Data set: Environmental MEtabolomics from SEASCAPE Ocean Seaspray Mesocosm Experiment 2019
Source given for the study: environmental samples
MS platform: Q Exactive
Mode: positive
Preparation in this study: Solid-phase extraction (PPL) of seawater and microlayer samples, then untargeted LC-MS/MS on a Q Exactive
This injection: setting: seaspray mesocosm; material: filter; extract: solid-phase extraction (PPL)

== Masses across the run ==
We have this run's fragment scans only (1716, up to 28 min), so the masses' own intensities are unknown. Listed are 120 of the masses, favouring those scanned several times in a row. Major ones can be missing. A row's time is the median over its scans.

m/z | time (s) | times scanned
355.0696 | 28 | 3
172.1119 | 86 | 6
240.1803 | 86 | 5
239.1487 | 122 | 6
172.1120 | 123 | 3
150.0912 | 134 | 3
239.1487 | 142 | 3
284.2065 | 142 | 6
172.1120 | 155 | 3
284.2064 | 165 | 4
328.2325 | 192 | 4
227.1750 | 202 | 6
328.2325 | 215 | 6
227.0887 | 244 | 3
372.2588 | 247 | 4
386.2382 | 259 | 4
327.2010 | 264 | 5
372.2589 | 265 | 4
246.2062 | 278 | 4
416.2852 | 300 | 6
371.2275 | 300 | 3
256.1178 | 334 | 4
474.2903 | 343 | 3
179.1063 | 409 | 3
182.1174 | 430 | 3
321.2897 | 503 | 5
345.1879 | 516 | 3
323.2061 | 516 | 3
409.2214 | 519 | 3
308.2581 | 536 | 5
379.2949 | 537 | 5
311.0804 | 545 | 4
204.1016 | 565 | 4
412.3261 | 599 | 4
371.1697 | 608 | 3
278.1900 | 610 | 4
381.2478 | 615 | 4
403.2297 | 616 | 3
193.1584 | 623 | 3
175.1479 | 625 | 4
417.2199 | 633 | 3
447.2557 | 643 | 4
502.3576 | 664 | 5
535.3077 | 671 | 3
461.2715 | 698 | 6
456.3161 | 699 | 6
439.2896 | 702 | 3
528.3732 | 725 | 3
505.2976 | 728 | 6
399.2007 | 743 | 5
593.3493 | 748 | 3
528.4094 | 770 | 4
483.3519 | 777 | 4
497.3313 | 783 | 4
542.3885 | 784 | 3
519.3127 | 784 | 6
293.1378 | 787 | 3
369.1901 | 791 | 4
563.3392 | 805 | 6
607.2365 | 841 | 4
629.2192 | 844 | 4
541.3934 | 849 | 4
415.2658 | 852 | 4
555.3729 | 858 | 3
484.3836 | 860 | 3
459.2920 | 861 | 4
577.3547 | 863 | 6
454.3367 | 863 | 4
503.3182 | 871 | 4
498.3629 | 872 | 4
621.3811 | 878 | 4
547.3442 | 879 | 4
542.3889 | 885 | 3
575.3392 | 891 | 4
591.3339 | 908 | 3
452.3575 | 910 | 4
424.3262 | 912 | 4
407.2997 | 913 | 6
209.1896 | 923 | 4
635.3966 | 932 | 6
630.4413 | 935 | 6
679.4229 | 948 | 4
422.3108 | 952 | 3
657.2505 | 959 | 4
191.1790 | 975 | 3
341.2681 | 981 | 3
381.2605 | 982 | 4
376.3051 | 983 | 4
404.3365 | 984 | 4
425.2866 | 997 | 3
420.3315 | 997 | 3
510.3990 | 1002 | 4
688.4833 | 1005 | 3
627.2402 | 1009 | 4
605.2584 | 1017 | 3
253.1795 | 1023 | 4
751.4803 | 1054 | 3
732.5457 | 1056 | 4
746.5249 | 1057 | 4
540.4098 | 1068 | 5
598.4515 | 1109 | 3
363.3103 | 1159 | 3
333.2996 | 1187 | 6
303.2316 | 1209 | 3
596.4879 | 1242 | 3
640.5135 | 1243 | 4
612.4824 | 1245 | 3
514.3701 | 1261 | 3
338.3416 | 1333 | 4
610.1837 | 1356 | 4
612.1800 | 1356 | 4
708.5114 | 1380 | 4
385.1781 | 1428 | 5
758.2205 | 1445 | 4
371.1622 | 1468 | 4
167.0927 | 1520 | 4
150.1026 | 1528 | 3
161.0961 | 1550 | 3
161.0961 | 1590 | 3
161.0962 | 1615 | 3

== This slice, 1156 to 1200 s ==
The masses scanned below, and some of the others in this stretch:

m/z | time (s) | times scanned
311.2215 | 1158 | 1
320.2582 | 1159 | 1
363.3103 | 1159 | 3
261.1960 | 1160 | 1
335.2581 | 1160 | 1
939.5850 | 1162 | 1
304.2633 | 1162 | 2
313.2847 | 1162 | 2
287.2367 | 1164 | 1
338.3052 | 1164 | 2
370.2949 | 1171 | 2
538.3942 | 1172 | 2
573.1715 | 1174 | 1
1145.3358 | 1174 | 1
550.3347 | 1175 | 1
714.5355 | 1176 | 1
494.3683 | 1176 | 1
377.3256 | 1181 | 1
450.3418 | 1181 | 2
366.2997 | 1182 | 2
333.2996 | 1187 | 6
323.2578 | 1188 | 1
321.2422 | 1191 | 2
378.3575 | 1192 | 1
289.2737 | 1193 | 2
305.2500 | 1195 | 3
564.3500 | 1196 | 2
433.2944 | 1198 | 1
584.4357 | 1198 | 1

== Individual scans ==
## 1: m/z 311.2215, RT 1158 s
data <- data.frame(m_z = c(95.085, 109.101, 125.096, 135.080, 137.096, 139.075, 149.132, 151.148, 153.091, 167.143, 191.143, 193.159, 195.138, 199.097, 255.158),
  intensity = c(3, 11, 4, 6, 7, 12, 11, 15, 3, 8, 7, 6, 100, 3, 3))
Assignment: C18H31O4+; most likely C18H30O4 as [M+H]+. No structure assigned. Confidence 0.92.

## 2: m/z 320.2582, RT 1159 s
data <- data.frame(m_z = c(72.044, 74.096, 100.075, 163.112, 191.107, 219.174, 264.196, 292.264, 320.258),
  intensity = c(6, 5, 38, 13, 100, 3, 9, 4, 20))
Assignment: Composition C20H34NO2+; not identified further. Confidence 1.00.

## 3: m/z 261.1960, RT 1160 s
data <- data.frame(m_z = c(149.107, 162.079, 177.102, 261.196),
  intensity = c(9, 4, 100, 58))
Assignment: Composition C16H25N2O+; not identified further. Confidence 0.98.

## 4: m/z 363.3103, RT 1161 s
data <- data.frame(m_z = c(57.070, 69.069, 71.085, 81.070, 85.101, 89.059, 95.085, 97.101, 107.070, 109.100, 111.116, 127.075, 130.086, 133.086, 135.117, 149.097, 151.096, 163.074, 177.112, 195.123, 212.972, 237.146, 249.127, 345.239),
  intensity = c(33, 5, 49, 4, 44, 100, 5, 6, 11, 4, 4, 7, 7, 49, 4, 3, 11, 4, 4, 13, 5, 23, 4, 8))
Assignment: [M+H]+ of C20H42O5. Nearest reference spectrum 3,6,9,12-Tetraoxatetracosan-1-ol, CCCCCCCCCCCCOCCOCCOCCOCCO; the fit is partial, so an isomer is as likely. Branching and double-bond position are not determined by this spectrum.

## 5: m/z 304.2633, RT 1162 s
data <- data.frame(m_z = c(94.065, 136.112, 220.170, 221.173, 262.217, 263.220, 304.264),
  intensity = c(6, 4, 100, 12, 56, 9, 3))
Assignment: C20H34NO+; most likely C20H33NO as [M+H]+. No structure assigned. Confidence 0.99. Class: Benzene and substituted derivatives.
Ranked candidates for C20H33NO [M+H]+: CCCCCCCC(=O)Nc1c(C(C)C)cccc1C(C)C (in silico) (16%); other (84%)

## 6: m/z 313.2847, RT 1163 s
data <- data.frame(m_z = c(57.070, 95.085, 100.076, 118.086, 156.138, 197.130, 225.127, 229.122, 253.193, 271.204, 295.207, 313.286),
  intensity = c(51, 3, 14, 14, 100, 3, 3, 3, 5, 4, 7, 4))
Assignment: C18H37N2O2+; most likely C18H36N2O2 as [M+H]+. No structure assigned. Confidence 0.94.
Ranked candidates for C18H36N2O2 [M+H]+: N,N,N',N'-tetrabutyloxamide, CCCCN(CCCC)C(=O)C(=O)N(CCCC)CCCC (10%); N,N,N',N'-tetrakis(2-methylpropyl)oxamide, CC(C)CN(CC(C)C)C(=O)C(=O)N(CC(C)C)CC(C)C (7%); other (83%)

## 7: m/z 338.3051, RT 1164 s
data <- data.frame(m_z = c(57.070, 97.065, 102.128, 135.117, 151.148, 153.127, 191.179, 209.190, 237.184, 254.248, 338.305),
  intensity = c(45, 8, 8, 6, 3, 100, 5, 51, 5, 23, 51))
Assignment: Composition C21H40NO2+; not identified further. Confidence 0.98.

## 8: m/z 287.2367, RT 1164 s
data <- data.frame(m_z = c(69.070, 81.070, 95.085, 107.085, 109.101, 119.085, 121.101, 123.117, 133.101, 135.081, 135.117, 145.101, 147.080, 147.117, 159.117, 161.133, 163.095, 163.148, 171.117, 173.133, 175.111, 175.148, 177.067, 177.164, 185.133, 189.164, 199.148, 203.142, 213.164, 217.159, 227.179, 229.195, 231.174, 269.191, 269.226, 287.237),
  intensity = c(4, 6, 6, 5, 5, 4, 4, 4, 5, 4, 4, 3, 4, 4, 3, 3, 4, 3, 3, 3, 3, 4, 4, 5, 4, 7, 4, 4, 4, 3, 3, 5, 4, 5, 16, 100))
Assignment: Composition C20H31O+; not identified further. Confidence 1.00.

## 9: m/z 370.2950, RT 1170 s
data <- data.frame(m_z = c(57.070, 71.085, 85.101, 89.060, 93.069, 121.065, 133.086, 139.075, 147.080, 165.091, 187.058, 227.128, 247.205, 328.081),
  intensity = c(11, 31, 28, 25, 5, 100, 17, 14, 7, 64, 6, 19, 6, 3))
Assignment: C21H40NO4+; most likely C21H36O4 as [M+NH4]+. No structure assigned. Confidence 0.96.
Ranked candidates for C21H36O4 [M+NH4]+: CCCCCCC(C)(C)c1ccc(OCCOCCOCCO)cc1 (29%); other (71%)

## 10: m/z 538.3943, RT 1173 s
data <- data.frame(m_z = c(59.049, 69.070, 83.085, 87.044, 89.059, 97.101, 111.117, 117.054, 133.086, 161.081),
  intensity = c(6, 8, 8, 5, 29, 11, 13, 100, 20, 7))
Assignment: Ion formula probably C27H56NO9+. Confidence 0.51.

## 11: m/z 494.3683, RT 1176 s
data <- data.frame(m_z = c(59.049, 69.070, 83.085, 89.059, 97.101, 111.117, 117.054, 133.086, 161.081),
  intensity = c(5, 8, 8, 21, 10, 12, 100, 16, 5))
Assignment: C25H52NO8+; most likely C25H48O8 as [M+NH4]+. No structure assigned. Confidence 0.99.

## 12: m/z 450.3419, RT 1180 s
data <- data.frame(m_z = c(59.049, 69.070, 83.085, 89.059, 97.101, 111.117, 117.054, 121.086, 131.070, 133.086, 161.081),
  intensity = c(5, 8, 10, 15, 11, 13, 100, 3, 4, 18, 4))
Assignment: C23H48NO7+; most likely C23H44O7 as [M+NH4]+. No structure assigned. Confidence 0.96. Class: Carboxylic acids and derivatives.

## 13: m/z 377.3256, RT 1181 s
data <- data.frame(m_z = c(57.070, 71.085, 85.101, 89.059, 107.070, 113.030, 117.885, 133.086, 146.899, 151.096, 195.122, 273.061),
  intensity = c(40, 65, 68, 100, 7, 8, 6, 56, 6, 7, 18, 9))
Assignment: C21H45O5+; most likely C21H44O5 as [M+H]+. No structure assigned. Confidence 0.97.
Ranked candidates for C21H44O5 [M+H]+: 2-[2-[2-(2-tridecoxyethoxy)ethoxy]ethoxy]ethanol, CCCCCCCCCCCCCOCCOCCOCCOCCO (57%); other (43%)

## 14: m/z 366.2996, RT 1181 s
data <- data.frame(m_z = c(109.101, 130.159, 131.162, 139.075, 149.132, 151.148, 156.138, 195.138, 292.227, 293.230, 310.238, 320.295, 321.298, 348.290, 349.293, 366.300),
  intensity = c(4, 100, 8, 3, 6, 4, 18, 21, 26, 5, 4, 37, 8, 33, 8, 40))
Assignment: C22H40NO3+; most likely C22H39NO3 as [M+H]+. No structure assigned. Confidence 0.90.

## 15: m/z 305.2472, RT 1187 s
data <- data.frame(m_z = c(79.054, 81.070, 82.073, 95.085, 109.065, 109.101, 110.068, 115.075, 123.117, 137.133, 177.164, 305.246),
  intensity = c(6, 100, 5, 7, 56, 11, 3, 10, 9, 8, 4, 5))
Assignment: Composition C20H33O2+; not identified further. Confidence 1.00.

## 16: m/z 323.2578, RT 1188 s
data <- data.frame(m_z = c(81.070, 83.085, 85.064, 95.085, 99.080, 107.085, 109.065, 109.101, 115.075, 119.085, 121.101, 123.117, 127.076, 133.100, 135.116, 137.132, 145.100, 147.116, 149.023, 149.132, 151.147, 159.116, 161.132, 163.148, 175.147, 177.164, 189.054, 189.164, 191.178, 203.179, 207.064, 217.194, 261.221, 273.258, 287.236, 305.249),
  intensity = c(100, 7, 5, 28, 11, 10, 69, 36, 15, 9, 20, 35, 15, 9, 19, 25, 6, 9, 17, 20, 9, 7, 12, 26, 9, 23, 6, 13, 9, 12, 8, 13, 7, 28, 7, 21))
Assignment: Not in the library, but it fragments like FA 20:2 offset by +13.9793 = +O -H2. That gives C20H34O3 ([M+H]+). The link is tentative.

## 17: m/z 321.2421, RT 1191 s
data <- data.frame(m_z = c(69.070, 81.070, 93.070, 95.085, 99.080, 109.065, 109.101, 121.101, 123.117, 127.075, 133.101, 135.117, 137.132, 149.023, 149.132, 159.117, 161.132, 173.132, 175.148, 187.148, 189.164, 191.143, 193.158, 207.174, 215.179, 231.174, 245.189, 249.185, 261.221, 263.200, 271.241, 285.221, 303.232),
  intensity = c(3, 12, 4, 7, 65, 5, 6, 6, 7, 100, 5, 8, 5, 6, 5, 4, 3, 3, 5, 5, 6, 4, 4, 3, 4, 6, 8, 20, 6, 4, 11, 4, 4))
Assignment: Composition C20H33O3+; not identified further. Confidence 0.99.

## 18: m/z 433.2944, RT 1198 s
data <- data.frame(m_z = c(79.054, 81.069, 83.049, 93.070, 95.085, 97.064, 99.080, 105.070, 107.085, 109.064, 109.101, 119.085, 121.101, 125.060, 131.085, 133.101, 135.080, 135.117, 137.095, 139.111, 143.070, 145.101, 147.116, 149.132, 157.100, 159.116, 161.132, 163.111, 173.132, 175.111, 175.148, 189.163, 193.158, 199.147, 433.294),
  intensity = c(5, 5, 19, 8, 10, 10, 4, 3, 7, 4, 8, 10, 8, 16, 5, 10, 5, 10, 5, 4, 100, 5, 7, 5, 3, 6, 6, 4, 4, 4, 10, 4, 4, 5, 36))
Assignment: Composition C26H41O5+; not identified further. Confidence 1.00.

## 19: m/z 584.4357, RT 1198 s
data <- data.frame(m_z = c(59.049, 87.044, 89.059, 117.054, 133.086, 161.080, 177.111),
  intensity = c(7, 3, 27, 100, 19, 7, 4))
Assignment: Tentatively CCCCCCCCCCCCOCCOCCOCCOCCOCCOCCOCCOCC(=O)OC or a related isomer (C29H58O10, [M+NH4]+). Confidence 0.61.

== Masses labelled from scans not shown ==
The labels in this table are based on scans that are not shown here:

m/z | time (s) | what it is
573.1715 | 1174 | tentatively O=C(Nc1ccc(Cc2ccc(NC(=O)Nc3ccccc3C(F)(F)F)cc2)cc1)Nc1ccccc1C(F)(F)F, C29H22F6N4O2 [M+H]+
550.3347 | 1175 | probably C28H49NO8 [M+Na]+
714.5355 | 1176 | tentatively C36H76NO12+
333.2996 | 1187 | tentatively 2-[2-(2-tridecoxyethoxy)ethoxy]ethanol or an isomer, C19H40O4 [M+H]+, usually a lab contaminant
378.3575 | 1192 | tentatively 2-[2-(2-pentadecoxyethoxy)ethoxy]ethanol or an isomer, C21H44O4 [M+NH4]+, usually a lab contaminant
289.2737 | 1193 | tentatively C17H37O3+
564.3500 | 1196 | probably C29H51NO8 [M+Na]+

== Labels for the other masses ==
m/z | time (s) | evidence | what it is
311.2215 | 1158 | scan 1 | probably C18H30O4 [M+H]+
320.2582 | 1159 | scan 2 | C20H34NO2+
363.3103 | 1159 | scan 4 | tentatively 3,6,9,12-Tetraoxatetracosan-1-ol or an isomer, C20H42O5 [M+H]+, usually a lab contaminant
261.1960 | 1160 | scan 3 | C16H25N2O+
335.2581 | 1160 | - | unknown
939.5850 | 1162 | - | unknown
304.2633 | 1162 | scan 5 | probably C20H33NO [M+H]+
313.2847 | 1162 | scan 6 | probably C18H36N2O2 [M+H]+
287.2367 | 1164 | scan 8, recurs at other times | C20H31O+ (perhaps background, or a peak's tail)
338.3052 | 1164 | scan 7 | C21H40NO2+
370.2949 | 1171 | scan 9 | probably C21H36O4 [M+NH4]+
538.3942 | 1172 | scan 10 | tentatively C27H56NO9+
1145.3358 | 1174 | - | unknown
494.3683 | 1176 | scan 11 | probably C25H48O8 [M+NH4]+
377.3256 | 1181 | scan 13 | probably C21H44O5 [M+H]+
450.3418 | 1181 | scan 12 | probably C23H44O7 [M+NH4]+
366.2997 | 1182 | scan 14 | probably C22H39NO3 [M+H]+
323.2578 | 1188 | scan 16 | probably C20H34O3 [M+H]+
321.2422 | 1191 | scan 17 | C20H33O3+
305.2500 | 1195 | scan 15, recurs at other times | C20H33O2+ (perhaps background, or a peak's tail)
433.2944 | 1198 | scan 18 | C26H41O5+
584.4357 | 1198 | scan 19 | tentatively CCCCCCCCCCCCOCCOCCOCCOCCOCCOCCOCCOCC(=O)OC or an isomer, C29H58O10 [M+NH4]+, usually a lab contaminant